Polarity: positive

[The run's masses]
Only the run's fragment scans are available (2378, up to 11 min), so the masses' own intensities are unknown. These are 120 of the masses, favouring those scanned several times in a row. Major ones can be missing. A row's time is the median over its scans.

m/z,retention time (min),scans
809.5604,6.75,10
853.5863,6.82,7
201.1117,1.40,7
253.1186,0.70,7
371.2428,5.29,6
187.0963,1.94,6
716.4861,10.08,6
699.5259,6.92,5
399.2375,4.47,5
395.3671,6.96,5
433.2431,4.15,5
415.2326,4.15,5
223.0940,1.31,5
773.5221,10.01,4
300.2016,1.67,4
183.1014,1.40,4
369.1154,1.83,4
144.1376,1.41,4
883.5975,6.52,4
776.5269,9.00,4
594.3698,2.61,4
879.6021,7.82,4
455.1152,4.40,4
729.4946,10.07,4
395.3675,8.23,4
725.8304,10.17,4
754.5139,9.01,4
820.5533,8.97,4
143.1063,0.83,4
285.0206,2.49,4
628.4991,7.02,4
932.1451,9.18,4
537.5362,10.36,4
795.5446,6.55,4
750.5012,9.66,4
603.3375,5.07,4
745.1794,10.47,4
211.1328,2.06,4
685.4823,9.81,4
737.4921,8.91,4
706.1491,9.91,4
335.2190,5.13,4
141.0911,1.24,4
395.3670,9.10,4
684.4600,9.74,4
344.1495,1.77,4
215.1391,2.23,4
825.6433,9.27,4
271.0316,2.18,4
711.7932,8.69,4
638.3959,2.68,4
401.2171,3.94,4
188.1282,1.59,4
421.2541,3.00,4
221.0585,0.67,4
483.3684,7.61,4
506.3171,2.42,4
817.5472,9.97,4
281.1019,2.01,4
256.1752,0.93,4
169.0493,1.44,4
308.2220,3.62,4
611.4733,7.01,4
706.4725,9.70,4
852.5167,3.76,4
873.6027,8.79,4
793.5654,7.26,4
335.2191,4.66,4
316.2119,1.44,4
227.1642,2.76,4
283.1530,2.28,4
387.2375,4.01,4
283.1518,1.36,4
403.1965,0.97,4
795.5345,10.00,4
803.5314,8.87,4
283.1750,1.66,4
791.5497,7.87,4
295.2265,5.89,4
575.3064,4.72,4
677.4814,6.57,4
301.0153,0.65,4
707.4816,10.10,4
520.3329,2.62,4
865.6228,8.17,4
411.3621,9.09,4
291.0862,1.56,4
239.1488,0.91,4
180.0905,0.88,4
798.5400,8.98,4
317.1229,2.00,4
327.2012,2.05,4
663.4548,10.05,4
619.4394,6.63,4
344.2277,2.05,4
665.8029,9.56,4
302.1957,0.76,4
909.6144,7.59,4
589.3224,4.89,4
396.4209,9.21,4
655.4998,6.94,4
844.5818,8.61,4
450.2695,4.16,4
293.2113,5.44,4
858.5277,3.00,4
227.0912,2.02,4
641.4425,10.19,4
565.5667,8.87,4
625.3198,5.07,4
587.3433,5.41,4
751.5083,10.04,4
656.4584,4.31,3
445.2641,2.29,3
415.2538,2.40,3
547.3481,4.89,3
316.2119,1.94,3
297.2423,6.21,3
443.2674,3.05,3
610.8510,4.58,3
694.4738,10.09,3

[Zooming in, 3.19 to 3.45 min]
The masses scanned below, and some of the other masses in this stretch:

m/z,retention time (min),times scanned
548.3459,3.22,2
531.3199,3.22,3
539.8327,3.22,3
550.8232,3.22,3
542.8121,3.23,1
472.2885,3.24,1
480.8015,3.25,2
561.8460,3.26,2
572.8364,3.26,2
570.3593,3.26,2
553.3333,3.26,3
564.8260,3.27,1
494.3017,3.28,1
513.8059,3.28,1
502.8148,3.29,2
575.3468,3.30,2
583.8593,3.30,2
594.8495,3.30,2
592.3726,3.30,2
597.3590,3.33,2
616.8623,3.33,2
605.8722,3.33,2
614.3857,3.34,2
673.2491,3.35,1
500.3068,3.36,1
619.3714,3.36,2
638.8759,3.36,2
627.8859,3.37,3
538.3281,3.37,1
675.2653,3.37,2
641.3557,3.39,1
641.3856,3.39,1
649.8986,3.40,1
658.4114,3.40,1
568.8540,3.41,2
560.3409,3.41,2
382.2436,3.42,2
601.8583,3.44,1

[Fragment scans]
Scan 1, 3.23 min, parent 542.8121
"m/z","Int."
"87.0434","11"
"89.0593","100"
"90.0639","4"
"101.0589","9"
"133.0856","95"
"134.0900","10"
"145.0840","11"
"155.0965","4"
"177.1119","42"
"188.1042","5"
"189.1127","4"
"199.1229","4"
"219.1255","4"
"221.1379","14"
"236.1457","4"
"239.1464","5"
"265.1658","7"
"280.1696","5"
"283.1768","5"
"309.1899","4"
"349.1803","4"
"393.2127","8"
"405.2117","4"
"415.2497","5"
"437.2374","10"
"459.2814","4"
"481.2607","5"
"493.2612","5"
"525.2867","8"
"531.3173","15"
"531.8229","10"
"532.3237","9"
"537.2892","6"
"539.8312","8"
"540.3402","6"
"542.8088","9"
By mass alone: 89.0593 C4H9O2+, 87.0434 C4H7O2+.

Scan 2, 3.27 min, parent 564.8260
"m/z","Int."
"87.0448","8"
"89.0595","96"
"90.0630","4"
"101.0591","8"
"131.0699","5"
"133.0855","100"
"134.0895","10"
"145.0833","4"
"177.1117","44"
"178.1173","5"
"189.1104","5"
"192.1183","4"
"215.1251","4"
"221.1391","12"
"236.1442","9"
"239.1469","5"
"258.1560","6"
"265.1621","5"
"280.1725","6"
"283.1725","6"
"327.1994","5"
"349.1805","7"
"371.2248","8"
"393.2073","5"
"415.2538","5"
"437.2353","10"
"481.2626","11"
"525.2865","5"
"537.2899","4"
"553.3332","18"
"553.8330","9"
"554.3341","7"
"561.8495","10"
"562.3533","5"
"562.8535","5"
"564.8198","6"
By mass alone: 131.0699 C6H11O3+, 89.0595 C4H9O2+.

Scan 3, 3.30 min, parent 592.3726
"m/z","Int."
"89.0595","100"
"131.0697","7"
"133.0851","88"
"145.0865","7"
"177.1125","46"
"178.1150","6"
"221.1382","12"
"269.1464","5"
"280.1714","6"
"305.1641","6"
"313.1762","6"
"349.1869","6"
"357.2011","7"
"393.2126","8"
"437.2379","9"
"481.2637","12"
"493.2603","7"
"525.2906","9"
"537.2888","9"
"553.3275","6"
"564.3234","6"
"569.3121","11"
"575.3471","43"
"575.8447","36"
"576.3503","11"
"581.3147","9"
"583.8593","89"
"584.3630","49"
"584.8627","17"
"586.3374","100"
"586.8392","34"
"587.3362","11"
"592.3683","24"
By mass alone: 131.0697 C6H11O3+, 89.0595 C4H9O2+.

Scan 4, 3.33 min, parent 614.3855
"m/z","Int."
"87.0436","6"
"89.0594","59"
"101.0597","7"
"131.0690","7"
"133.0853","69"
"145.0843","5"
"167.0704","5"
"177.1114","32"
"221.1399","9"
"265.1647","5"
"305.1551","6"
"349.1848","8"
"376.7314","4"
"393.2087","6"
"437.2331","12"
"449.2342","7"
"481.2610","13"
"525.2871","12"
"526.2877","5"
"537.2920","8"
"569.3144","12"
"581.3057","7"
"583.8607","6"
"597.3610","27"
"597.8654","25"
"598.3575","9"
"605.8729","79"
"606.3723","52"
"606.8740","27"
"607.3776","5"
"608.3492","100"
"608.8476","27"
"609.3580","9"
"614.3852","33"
By mass alone: 167.0704 C9H11O3+, 101.0597 C5H9O2+, 89.0594 C4H9O2+, 87.0436 C4H7O2+.

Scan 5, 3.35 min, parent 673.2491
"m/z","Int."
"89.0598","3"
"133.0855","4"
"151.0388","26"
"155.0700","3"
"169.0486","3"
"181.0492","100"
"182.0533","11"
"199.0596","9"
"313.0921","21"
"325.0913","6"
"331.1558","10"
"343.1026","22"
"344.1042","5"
Ion formula probably C34H41O14+. Confidence 0.88. Class: Tannins.
Peak assignments: m/z 151.0388 C8H7O3+ | m/z 181.0492 C9H9O4+ | m/z 199.0596 C9H11O5+ | m/z 313.0921 C14H17O8+ | m/z 325.0913 C15H17O8+ | m/z 343.1026 C15H19O9+

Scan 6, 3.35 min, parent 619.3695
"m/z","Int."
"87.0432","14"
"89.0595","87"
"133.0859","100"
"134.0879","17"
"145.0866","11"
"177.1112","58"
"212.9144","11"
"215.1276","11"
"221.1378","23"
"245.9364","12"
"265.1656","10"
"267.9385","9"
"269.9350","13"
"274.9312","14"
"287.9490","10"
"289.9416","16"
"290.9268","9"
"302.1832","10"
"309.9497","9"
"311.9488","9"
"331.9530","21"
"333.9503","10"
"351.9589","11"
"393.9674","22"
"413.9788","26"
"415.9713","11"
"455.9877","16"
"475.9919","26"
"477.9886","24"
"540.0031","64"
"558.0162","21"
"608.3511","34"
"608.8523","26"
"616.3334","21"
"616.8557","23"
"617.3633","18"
By mass alone: 89.0595 C4H9O2+.

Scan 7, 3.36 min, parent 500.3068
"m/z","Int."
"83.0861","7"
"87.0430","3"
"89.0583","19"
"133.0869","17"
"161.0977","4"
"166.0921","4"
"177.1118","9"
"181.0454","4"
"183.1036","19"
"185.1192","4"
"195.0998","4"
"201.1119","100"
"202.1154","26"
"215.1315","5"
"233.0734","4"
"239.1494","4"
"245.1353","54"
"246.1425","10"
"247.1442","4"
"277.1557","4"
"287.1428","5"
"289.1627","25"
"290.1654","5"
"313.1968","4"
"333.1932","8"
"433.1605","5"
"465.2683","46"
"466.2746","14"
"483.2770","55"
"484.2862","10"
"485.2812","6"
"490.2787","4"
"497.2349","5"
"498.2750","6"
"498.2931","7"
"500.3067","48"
Mass differences fit H2O + NH3 to 465.2683.

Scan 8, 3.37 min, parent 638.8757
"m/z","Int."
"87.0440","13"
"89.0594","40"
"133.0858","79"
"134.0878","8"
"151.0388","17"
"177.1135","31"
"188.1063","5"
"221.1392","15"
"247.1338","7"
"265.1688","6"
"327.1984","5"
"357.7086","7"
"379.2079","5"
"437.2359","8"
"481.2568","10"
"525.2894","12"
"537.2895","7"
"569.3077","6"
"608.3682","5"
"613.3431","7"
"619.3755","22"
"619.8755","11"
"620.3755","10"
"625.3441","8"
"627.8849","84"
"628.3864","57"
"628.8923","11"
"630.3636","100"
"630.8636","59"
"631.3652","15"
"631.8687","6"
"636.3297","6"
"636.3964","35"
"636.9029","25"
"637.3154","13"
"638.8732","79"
By mass alone: 89.0594 C4H9O2+, 87.0440 C4H7O2+.

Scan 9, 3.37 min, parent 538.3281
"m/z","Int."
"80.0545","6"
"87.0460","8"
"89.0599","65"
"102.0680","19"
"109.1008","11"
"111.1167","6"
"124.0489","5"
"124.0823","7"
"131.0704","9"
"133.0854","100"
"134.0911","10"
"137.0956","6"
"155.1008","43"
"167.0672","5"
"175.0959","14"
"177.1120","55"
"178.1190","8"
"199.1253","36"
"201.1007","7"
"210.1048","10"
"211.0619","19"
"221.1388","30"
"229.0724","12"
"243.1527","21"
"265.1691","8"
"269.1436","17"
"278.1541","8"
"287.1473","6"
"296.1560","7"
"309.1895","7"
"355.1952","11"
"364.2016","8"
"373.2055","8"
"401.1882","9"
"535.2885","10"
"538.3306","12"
By mass alone: 137.0956 C9H13O+, 131.0704 C6H11O3+, 111.1167 C8H15+, 109.1008 C8H13+, 89.0599 C4H9O2+.

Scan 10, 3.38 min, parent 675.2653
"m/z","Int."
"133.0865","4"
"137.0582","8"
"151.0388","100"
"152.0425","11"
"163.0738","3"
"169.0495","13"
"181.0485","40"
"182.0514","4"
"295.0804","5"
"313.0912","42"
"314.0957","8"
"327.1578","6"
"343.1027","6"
Tentatively COc1cc(CC(CO)C(CO)Cc2ccc(OC3OC(COC(=O)c4ccc(O)c(OC)c4)C(O)C(O)C3O)c(OC)c2)ccc1O or a related isomer (C34H42O14, [M+H]+). Confidence 0.57. Class: Lignan glycosides.
Peak assignments: m/z 151.0388 C8H7O3+ | m/z 169.0495 C8H9O4+ | m/z 181.0485 C9H9O4+ | m/z 295.0804 C14H15O7+ | m/z 313.0912 C14H17O8+ | m/z 327.1578 C20H23O4+ | m/z 343.1027 C15H19O9+

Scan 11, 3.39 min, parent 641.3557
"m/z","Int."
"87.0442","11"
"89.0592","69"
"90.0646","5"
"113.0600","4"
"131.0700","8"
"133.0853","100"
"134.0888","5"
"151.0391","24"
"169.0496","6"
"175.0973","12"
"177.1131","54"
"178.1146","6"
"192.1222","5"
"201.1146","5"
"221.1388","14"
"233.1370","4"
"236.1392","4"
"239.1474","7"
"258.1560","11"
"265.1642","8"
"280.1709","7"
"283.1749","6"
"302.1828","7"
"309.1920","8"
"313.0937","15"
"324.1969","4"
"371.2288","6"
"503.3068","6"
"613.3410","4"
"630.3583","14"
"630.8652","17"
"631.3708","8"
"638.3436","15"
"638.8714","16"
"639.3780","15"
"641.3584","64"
By mass alone: 131.0700 C6H11O3+, 89.0592 C4H9O2+, 87.0442 C4H7O2+.

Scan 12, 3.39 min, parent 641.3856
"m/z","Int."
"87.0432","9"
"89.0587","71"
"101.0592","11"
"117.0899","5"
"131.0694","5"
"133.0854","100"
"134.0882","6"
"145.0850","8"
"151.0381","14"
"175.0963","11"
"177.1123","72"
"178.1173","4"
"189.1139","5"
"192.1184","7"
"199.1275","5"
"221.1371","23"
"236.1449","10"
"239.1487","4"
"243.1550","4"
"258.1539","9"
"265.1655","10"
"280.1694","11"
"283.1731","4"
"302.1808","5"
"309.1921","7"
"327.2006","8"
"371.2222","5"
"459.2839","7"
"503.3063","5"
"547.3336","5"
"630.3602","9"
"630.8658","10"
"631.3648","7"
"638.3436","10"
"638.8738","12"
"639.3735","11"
By mass alone: 101.0592 C5H9O2+.

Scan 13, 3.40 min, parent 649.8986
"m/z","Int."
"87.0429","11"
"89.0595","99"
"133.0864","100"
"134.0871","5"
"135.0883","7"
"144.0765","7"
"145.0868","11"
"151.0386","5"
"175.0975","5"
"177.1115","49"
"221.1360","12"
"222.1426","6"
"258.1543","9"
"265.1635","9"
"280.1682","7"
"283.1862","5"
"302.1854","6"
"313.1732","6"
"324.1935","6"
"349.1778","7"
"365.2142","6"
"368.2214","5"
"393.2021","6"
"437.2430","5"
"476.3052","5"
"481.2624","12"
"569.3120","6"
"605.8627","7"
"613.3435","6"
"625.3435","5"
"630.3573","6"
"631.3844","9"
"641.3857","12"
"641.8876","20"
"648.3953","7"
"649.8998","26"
By mass alone: 144.0765 C5H10N3O2+, 89.0595 C4H9O2+.

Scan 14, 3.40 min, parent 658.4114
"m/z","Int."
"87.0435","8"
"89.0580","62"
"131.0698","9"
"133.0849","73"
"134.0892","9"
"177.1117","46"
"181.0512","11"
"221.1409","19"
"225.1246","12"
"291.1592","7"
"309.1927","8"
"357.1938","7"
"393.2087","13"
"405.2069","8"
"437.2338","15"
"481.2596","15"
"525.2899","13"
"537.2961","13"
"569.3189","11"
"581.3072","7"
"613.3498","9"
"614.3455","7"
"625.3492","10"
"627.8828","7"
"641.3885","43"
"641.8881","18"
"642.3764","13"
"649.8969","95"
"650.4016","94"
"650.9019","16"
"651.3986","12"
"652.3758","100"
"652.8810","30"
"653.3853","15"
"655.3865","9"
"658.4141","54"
By mass alone: 131.0698 C6H11O3+, 87.0435 C4H7O2+.

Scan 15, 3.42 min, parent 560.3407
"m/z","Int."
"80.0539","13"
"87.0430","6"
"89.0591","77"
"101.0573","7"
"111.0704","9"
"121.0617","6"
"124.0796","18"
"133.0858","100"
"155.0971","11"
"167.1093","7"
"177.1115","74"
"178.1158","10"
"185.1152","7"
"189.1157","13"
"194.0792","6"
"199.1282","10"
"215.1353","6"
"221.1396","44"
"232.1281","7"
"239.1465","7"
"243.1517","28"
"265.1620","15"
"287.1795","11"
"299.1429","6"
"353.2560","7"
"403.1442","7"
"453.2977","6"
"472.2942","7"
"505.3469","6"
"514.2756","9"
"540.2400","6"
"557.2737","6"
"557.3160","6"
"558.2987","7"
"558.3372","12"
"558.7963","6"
Ion formula probably C28H50NO10+. A better scan would help confirm this. Confidence 0.85.
Peak assignments: m/z 87.0430 C4H7O2+ | m/z 89.0591 C4H9O2+ | m/z 287.1795 C22H23+ | m/z 299.1429 C22H19O+

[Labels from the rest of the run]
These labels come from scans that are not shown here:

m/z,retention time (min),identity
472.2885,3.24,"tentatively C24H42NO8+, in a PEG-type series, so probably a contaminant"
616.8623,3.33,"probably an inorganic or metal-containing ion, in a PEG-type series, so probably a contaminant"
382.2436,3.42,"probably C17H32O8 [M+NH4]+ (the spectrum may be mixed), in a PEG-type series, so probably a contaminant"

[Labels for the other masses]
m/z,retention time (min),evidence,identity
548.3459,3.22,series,"likely an ethoxylated polymer, one of a series with steps of C2H4O"
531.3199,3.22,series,"likely an ethoxylated polymer, one of a series with steps of C2H4O"
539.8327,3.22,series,"likely an ethoxylated polymer, one of a series with steps of C2H4O"
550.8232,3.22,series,"likely an ethoxylated polymer, one of a series with steps of C2H4O"
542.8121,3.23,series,"likely an ethoxylated polymer, one of a series with steps of C2H4O"
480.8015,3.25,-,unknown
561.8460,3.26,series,"likely an ethoxylated polymer, one of a series with steps of C2H4O"
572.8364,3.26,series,"likely an ethoxylated polymer, one of a series with steps of C2H4O"
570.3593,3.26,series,"likely an ethoxylated polymer, one of a series with steps of C2H4O"
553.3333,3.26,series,"likely an ethoxylated polymer, one of a series with steps of C2H4O"
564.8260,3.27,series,"likely an ethoxylated polymer, one of a series with steps of C2H4O"
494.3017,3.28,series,"likely an ethoxylated polymer, one of a series with steps of C2H4O"
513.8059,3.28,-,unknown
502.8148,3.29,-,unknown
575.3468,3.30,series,"likely an ethoxylated polymer, one of a series with steps of C2H4O"
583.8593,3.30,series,"likely an ethoxylated polymer, one of a series with steps of C2H4O"
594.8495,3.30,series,"likely an ethoxylated polymer, one of a series with steps of C2H4O"
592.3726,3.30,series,"likely an ethoxylated polymer, one of a series with steps of C2H4O"
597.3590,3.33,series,"likely an ethoxylated polymer, one of a series with steps of C2H4O"
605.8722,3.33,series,"likely an ethoxylated polymer, one of a series with steps of C2H4O"
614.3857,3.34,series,"likely an ethoxylated polymer, one of a series with steps of C2H4O"
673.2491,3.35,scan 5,tentatively C34H41O14+
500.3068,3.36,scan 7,unknown
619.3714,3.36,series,"likely an ethoxylated polymer, one of a series with steps of C2H4O"
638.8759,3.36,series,"likely an ethoxylated polymer, one of a series with steps of C2H4O"
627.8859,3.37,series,"likely an ethoxylated polymer, one of a series with steps of C2H4O"
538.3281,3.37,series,"likely an ethoxylated polymer, one of a series with steps of C2H4O"
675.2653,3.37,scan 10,"tentatively COc1cc(CC(CO)C(CO)Cc2ccc(OC3OC(COC(=O)c4ccc(O)c(OC)c4)C(O)C(O)C3O)c(OC)c2)ccc1O or an isomer, C34H42O14 [M+H]+"
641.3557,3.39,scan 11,unknown
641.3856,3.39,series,"likely an ethoxylated polymer, one of a series with steps of C2H4O"
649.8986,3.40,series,"likely an ethoxylated polymer, one of a series with steps of C2H4O"
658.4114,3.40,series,"likely an ethoxylated polymer, one of a series with steps of C2H4O"
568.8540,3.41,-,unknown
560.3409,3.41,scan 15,tentatively C28H50NO10+
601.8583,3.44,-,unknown